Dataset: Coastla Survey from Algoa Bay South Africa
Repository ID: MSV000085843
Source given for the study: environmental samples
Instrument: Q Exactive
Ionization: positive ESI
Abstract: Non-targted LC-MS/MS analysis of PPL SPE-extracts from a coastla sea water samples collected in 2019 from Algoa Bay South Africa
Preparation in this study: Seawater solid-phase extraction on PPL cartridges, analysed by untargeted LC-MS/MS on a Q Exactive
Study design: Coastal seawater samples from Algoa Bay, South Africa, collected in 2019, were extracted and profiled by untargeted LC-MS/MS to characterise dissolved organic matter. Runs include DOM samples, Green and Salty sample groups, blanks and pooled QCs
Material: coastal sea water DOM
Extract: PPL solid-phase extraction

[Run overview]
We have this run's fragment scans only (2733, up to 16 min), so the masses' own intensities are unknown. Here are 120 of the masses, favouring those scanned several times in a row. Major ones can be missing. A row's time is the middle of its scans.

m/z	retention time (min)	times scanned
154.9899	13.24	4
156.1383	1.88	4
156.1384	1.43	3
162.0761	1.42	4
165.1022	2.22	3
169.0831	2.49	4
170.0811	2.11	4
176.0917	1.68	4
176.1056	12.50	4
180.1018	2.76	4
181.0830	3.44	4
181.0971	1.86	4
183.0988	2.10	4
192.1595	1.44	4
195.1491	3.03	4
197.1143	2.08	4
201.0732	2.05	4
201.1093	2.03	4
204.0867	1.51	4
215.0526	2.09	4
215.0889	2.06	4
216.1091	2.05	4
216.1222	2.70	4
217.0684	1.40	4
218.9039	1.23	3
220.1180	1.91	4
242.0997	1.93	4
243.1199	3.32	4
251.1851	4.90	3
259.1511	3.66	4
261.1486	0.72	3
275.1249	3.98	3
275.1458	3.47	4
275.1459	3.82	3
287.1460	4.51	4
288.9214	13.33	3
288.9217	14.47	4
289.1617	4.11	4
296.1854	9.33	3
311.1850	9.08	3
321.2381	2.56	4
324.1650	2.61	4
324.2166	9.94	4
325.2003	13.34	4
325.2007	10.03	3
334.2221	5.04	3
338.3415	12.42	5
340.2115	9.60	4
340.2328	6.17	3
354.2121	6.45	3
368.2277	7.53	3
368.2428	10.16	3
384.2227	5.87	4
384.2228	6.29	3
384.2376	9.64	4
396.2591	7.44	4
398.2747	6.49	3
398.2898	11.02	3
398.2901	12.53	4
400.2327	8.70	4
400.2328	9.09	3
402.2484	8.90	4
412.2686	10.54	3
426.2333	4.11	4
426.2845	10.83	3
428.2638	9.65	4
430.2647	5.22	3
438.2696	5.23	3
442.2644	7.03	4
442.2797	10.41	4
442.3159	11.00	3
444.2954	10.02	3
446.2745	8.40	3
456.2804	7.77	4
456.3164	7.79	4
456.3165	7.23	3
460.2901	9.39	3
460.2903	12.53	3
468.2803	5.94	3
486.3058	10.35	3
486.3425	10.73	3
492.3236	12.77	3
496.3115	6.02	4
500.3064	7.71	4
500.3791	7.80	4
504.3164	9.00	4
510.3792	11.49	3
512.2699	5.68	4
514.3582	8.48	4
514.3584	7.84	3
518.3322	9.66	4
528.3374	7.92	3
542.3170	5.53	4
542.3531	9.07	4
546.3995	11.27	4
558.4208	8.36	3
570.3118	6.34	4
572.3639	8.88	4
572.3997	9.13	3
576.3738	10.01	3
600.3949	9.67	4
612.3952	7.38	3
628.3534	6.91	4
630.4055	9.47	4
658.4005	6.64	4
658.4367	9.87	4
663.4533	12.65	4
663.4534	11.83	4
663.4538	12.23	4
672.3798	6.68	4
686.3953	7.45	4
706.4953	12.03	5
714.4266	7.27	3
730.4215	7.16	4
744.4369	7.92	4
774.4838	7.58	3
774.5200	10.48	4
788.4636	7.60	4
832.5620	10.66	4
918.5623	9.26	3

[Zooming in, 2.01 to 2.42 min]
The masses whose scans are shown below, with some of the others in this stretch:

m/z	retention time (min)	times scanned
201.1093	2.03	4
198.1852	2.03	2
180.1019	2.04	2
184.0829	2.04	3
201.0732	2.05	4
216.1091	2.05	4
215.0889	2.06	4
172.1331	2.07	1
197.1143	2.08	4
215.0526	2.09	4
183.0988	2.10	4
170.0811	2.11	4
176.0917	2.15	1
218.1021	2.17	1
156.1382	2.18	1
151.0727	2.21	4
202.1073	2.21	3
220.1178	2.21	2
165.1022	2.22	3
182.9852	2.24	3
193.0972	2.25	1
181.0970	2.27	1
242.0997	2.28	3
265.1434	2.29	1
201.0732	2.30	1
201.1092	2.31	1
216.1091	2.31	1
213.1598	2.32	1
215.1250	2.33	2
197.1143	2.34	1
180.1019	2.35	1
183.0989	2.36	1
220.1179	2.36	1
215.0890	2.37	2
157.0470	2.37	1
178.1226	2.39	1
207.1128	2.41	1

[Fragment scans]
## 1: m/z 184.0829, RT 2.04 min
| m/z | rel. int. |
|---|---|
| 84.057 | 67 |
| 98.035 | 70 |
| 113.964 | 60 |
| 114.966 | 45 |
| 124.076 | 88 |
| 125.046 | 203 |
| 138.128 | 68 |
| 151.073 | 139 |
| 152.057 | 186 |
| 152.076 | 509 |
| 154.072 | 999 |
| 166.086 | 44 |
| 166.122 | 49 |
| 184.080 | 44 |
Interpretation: The ion is C6H10N5O2+.
Peak assignments:
  98.035: C3H4N3O+ (loss of C3H6N2O)
  125.046: C4H5N4O+ (loss of C2H5NO)
  152.057: C5H6N5O+ (loss of CH4O)
  154.072: C5H8N5O+ (loss of CH2O)

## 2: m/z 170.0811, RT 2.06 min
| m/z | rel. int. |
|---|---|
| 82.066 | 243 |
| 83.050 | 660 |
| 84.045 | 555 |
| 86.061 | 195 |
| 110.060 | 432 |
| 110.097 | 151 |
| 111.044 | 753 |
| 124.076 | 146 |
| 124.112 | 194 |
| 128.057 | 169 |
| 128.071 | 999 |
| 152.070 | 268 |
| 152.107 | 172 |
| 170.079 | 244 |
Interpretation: The ion is C8H12NO3+. Possibly formed in the source.
Peak assignments:
  82.066: C5H8N+ (loss of C3H4O3)
  83.050: C5H7O+ (loss of C3H5NO2)
  84.045: C4H6NO+ (loss of C4H6O2)
  86.061: C4H8NO+ (loss of C4H4O2)
  110.060: C6H8NO+ (loss of C2H4O2)
  111.044: C6H7O2+ (loss of C2H5NO)
  124.076: C7H10NO+ (loss of CH2O2)
  128.071: C6H10NO2+ (loss of C2H2O)
  152.070: C8H10NO2+ (loss of H2O)
  170.079: precursor

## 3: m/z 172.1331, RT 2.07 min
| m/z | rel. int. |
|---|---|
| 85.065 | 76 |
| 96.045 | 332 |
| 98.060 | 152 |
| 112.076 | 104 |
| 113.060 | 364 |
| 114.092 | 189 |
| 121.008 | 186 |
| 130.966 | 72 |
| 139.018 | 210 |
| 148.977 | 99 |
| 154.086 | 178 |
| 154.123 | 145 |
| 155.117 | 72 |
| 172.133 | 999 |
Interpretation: Likely formula C9H17NO2 ([M+H]+, ion C9H18NO2+).
Peak assignments:
  85.065: C5H9O+ (loss of C4H9NO)
  98.060: C5H8NO+ (loss of C4H10O)
  112.076: C6H10NO+ (loss of C3H8O)
  113.060: C6H9O2+ (loss of C3H9N)
  114.092: C6H12NO+ (loss of C3H6O)
  154.123: C9H16NO+ (loss of H2O)
  172.133: precursor

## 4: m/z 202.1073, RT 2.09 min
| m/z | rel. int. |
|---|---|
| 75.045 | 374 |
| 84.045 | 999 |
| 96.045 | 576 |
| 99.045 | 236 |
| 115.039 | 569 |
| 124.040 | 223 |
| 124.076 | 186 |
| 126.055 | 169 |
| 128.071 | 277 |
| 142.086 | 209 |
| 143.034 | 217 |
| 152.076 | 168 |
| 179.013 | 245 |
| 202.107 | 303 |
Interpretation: The ion is C9H16NO4+.
Peak assignments:
  75.045: C3H7O2+ (loss of C6H9NO2)
  84.045: C4H6NO+ (loss of C5H10O3)
  96.045: C5H6NO+ (loss of C4H10O3)
  99.045: C5H7O2+ (loss of C4H9NO2)
  115.039: C5H7O3+ (loss of C4H9NO)
  124.040: C6H6NO2+
  124.076: C7H10NO+ (loss of C2H6O3)
  126.055: C6H8NO2+ (loss of C3H8O2)
  128.071: C6H10NO2+ (loss of C3H6O2)
  142.086: C7H12NO2+ (loss of C2H4O2)
  143.034: C6H7O4+ (loss of C3H9N)
  202.107: precursor

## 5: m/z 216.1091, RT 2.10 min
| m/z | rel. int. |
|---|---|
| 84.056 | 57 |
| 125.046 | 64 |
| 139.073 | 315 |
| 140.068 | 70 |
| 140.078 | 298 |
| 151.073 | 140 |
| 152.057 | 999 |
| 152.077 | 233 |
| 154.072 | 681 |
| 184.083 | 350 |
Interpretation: Likely formula C7H13N5O3 ([M+H]+, ion C7H14N5O3+).
Peak assignments:
  84.056: C3H6N3+ (loss of C4H8N2O3)
  125.046: C4H5N4O+ (loss of C3H9NO2)
  152.057: C5H6N5O+
  154.072: C5H8N5O+ (loss of C2H6O2)
  184.083: C6H10N5O2+ (loss of CH4O)

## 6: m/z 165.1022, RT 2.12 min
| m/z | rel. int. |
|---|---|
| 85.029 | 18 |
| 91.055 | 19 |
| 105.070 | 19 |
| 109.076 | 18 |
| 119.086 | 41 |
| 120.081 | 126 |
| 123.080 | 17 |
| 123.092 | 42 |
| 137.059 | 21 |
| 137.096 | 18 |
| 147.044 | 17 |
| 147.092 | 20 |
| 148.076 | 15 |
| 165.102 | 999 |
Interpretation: Likely formula C9H12N2O ([M+H]+, ion C9H13N2O+).
Candidates for C9H12N2O [M+H]+, with the chance of each:
  NC(=O)C(N)Cc1ccccc1 (36%)
  other (64%)
Peak assignments:
  91.055: C7H7+ (loss of C2H6N2O)
  105.070: C8H9+ (loss of CH4N2O)
  109.076: C6H9N2+ (loss of C3H4O)
  120.081: C8H10N+ (loss of CH3NO)
  123.080: C8H11O+ (loss of CH2N2)
  123.092: C7H11N2+ (loss of C2H2O)
  147.092: C9H11N2+ (loss of H2O)
  148.076: C9H10NO+ (loss of NH3)
  165.102: precursor

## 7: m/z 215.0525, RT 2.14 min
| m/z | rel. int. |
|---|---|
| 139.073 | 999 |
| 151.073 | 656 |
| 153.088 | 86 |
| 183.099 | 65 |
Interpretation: Tentative formulas, best first: C7H12NaO6+, score 0.17.

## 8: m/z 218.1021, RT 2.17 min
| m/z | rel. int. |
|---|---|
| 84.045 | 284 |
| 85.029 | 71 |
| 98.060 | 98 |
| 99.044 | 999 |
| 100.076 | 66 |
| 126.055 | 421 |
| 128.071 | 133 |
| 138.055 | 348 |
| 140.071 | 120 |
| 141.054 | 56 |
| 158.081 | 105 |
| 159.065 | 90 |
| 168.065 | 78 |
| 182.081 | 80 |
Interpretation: The ion is C9H16NO5+.
Peak assignments:
  84.045: C4H6NO+ (loss of C5H10O4)
  85.029: C4H5O2+ (loss of C5H11NO3)
  98.060: C5H8NO+ (loss of C4H8O4)
  99.044: C5H7O2+ (loss of C4H9NO3)
  100.076: C5H10NO+ (loss of C4H6O4)
  126.055: C6H8NO2+ (loss of C3H8O3)
  128.071: C6H10NO2+ (loss of C3H6O3)
  138.055: C7H8NO2+
  140.071: C7H10NO2+ (loss of C2H6O3)
  141.054: C7H9O3+ (loss of C2H7NO2)
  158.081: C7H12NO3+ (loss of C2H4O2)
  159.065: C7H11O4+ (loss of C2H5NO)
  168.065: C8H10NO3+
  182.081: C9H12NO3+ (loss of 2 H2O)

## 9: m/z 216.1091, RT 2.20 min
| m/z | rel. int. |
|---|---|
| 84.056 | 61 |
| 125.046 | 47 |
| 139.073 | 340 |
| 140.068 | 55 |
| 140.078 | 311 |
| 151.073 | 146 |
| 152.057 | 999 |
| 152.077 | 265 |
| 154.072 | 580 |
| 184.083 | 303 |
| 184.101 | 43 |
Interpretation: Likely formula C7H13N5O3 ([M+H]+, ion C7H14N5O3+).
Peak assignments:
  84.056: C3H6N3+ (loss of C4H8N2O3)
  125.046: C4H5N4O+ (loss of C3H9NO2)
  152.057: C5H6N5O+
  154.072: C5H8N5O+ (loss of C2H6O2)
  184.083: C6H10N5O2+ (loss of CH4O)

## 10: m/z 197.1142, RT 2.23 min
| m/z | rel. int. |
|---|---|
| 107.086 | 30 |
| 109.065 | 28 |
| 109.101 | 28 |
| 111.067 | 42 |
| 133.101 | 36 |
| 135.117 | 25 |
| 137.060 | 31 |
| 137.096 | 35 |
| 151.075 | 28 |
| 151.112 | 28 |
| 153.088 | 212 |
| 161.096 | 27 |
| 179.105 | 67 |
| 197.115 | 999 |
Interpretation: Ion formula probably C7H13N6O+. A better scan would help confirm this.

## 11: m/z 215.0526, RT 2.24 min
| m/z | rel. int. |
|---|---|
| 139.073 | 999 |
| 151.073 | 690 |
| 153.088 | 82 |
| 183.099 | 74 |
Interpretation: Tentative formulas, best first: C7H12NaO6+, score 0.17.

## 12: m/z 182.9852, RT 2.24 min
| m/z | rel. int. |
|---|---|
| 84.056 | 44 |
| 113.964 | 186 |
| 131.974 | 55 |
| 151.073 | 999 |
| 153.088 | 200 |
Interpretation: Reads as iron adduct ion (FeC5H7N2O2+).

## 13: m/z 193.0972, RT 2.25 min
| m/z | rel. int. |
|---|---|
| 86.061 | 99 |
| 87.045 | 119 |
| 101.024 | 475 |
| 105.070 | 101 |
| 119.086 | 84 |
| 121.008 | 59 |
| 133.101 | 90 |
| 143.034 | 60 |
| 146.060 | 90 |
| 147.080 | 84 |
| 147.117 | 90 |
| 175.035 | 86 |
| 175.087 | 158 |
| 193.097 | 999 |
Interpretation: The ion is C10H13N2O2+.

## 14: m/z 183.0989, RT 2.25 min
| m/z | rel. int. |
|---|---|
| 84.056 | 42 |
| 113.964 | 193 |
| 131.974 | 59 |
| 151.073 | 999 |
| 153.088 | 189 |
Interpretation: Ion formula probably C6H11N6O+. Another ion of the same compound would help confirm this.
Peak assignments:
  84.056: C3H6N3+ (loss of C3H5N3O)

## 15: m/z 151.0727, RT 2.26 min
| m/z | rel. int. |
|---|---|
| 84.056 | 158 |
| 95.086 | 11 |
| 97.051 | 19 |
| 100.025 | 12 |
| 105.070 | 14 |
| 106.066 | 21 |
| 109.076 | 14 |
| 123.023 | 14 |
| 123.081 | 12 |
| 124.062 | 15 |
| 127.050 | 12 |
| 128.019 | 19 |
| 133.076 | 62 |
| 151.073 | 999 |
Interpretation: Ion formula probably C5H7N6+. Possibly formed in the source.
Peak assignments:
  84.056: C3H6N3+ (loss of C2HN3)
  151.073: precursor

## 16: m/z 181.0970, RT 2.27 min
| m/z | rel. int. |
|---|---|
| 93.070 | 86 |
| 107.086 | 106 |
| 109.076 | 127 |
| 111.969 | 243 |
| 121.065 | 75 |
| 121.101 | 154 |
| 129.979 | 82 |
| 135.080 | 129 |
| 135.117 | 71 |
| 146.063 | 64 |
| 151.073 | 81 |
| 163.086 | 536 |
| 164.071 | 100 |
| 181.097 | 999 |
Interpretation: The ion is C9H13N2O2+.
Peak assignments:
  93.070: C7H9+ (loss of C2H4N2O2)
  107.086: C8H11+ (loss of CH2N2O2)
  109.076: C6H9N2+ (loss of C3H4O2)
  121.065: C8H9O+ (loss of CH4N2O)
  163.086: C9H11N2O+ (loss of H2O)
  164.071: C9H10NO2+ (loss of NH3)
  181.097: precursor

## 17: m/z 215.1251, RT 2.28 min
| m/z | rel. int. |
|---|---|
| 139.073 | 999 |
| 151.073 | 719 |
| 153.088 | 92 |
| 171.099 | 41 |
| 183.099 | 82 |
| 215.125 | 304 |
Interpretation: [M+H]+ of C7H14N6O2; a weak lead is 2-N,4-N-bis(methoxymethyl)-1,3,5-triazine-2,4,6-triamine, COCNc1nc(N)nc(NCOC)n1 or something close to it.
Peak assignments:
  183.099: C6H11N6O+ (loss of CH4O)
  215.125: precursor

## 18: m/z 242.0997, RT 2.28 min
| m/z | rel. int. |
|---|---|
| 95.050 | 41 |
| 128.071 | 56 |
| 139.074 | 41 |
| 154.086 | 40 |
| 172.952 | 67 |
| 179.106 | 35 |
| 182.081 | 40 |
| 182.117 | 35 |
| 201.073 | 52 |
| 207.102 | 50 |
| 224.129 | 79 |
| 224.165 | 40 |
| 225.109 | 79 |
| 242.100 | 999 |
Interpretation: Likely formula C9H17NO5 ([M+Na]+, ion C9H17NNaO5+). Another ion of the same compound would help confirm this.
Peak assignments:
  95.050: C6H7O+
  128.071: C6H10NO2+ (loss of C3H7NaO3)
  154.086: C8H12NO2+
  182.081: C9H12NO3+
  201.073: C7H14NaO5+ (loss of C2H3N)
  242.100: precursor

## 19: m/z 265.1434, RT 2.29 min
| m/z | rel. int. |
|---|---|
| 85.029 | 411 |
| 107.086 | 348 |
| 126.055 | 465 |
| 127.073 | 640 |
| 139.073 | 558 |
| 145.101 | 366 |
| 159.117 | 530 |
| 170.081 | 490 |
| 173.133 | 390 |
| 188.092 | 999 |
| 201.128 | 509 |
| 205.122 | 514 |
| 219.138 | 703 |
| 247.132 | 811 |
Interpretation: Precursor loses H2O to 247.132, CH2O2 to 219.138, C2H4O2 to 205.122, CH2O2 + H2O to 201.128. Fragments with one fitting formula: 173.133 C13H17+, 159.117 C12H15+, 145.101 C11H13+, 107.086 C8H11+.

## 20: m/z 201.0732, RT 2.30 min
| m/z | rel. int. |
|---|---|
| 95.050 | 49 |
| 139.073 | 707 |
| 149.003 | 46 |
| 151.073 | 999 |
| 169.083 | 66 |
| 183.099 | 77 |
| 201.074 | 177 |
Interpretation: Ion formula probably C7H14NaO5+.

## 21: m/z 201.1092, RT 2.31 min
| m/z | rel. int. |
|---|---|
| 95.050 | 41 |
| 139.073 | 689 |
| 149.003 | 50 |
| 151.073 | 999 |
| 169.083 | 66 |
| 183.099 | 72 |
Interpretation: Ion formula probably C6H13N6O2+.
Candidates for C6H12N6O2 [M+H]+, with the chance of each:
  COCNc1nc(N)nc(NCO)n1 (41%)
  other (59%)
Peak assignments:
  183.099: C6H11N6O+ (loss of H2O)

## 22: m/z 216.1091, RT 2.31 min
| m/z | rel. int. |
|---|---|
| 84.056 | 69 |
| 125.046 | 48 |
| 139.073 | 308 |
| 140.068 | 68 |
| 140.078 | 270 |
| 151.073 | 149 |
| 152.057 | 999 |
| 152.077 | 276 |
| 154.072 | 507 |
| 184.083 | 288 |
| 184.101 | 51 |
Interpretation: Likely formula C7H13N5O3 ([M+H]+, ion C7H14N5O3+).
Peak assignments:
  84.056: C3H6N3+ (loss of C4H8N2O3)
  125.046: C4H5N4O+ (loss of C3H9NO2)
  152.057: C5H6N5O+
  154.072: C5H8N5O+ (loss of C2H6O2)
  184.083: C6H10N5O2+ (loss of CH4O)

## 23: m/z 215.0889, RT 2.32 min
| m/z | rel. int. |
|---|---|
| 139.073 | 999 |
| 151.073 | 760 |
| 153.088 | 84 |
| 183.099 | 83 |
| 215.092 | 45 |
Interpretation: Ion formula probably C8H16NaO5+. A better scan would help confirm this.
Peak assignments:
  139.073: C6H12NaO2+ (loss of C2H4O3)
  151.073: C7H12NaO2+ (loss of CH2O2 + H2O)
  153.088: C7H14NaO2+ (loss of CH2O3)

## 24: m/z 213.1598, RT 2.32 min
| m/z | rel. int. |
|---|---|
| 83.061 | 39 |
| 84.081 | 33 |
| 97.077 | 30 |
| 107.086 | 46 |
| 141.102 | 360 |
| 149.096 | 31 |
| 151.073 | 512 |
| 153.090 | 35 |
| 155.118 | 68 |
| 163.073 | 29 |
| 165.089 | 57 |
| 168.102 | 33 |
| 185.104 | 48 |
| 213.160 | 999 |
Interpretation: The ion is C11H21N2O2+. A better scan would help confirm this.

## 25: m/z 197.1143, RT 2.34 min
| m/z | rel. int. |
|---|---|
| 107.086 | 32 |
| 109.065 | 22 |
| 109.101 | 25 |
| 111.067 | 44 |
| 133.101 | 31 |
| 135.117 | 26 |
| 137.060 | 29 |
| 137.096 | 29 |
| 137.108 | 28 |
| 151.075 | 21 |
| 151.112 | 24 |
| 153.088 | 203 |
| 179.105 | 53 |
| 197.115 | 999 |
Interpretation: Ion formula probably C7H13N6O+. A better scan would help confirm this.

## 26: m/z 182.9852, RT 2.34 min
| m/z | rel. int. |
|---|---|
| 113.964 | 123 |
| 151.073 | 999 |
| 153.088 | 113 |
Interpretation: Reads as iron adduct ion (FeC5H7N2O2+).

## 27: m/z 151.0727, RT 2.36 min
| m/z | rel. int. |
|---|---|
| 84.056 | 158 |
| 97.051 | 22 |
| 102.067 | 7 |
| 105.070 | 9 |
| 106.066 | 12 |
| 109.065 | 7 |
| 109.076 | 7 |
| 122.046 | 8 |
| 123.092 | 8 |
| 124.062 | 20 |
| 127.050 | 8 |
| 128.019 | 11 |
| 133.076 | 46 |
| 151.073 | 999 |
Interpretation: Precursor loses HCN to 124.062. Fragments with one fitting formula: 106.066 C7H8N+, 97.051 C3H5N4+.

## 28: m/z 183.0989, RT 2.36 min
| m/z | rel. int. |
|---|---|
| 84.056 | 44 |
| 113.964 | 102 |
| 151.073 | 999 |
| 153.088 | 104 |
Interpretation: Ion formula probably C6H11N6O+. Another ion of the same compound would help confirm this.
Peak assignments:
  84.056: C3H6N3+ (loss of C3H5N3O)

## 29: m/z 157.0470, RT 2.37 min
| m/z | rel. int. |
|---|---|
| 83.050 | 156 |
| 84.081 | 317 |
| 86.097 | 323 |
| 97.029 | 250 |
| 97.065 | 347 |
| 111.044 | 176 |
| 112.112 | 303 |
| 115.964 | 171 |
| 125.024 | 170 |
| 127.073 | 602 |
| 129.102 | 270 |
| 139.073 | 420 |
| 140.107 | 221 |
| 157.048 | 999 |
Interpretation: Unassigned.

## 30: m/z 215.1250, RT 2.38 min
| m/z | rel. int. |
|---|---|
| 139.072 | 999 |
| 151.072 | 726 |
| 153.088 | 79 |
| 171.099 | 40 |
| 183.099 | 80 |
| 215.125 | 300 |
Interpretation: [M+H]+ of C7H14N6O2; a weak lead is 2-N,4-N-bis(methoxymethyl)-1,3,5-triazine-2,4,6-triamine, COCNc1nc(N)nc(NCOC)n1 or something close to it.
Peak assignments:
  183.099: C6H11N6O+ (loss of CH4O)
  215.125: precursor

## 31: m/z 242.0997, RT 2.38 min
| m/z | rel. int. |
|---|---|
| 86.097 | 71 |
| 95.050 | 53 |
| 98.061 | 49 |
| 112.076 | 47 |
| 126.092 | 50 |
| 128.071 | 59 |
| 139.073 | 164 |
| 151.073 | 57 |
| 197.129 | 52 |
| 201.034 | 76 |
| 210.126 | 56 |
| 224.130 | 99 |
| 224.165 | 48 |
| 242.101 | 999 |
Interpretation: Ion formula probably C9H17NNaO5+.
Peak assignments:
  86.097: C5H12N+ (loss of C4H5NaO5)
  95.050: C6H7O+
  98.061: C5H8NO+ (loss of C4H9NaO4)
  112.076: C6H10NO+ (loss of C3H7NaO4)
  126.092: C7H12NO+ (loss of C2H5NaO4)
  128.071: C6H10NO2+ (loss of C3H7NaO3)
  139.073: C6H12NaO2+ (loss of C3H5NO3)
  151.073: C7H12NaO2+ (loss of C2H5NO3)
  242.101: precursor

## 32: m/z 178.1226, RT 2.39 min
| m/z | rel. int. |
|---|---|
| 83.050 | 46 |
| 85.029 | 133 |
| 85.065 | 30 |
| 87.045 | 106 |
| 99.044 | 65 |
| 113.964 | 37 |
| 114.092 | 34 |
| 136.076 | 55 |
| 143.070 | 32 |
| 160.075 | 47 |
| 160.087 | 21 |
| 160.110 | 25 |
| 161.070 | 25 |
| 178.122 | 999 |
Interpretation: Ion formula probably C11H16NO+.

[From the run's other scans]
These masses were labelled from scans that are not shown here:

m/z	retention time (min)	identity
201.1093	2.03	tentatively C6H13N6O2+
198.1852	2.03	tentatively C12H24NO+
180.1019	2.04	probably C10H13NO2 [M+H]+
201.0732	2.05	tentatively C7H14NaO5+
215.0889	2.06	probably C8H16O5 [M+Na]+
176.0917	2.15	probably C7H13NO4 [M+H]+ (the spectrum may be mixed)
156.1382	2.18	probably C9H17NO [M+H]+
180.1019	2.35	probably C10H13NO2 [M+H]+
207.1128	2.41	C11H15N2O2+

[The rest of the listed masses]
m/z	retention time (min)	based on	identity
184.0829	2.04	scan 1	C6H10N5O2+
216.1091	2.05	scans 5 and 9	probably C7H13N5O3 [M+H]+
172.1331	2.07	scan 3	probably C9H17NO2 [M+H]+
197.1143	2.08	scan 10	tentatively C7H13N6O+
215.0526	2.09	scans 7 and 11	not assigned
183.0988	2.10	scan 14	tentatively C6H11N6O+
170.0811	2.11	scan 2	C8H12NO3+
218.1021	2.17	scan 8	C9H16NO5+
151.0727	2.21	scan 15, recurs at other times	tentatively C5H7N6+ (perhaps background, or a peak's tail)
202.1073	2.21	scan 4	C9H16NO4+
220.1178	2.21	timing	probably [M+H]+ of the molecule that gives 242.0997 (C9H17NO5)
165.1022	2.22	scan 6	probably C9H12N2O [M+H]+
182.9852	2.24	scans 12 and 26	probably an iron adduct ion
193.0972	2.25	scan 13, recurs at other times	probably C10H13N2O2+ (perhaps background, or a peak's tail)
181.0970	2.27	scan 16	C9H13N2O2+
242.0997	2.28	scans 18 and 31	probably C9H17NO5 [M+Na]+
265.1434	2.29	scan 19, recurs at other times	not assigned (perhaps background, or a peak's tail)
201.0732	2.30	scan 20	tentatively C7H14NaO5+
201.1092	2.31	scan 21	tentatively C6H13N6O2+
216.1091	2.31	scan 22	probably C7H13N5O3 [M+H]+
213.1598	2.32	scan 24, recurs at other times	probably C11H21N2O2+ (perhaps background, or a peak's tail)
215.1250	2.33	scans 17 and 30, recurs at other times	tentatively 2-N,4-N-bis(methoxymethyl)-1,3,5-triazine-2,4,6-triamine or an isomer, C7H14N6O2 [M+H]+, usually a lab contaminant (perhaps background, or a peak's tail)
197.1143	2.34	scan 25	tentatively C7H13N6O+
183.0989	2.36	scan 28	tentatively C6H11N6O+
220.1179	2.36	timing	probably [M+H]+ of the molecule that gives 242.0997 (C9H17NO5)
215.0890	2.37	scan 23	tentatively C8H16NaO5+
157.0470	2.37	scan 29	not assigned
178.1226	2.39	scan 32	tentatively C11H16NO+

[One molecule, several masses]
- At 2.28 min, 3 masses probably come from one molecule, C9H17NO5: 242.0997 [M+Na]+, 220.1178 [M+H]+ and 220.1179 [M+H]+.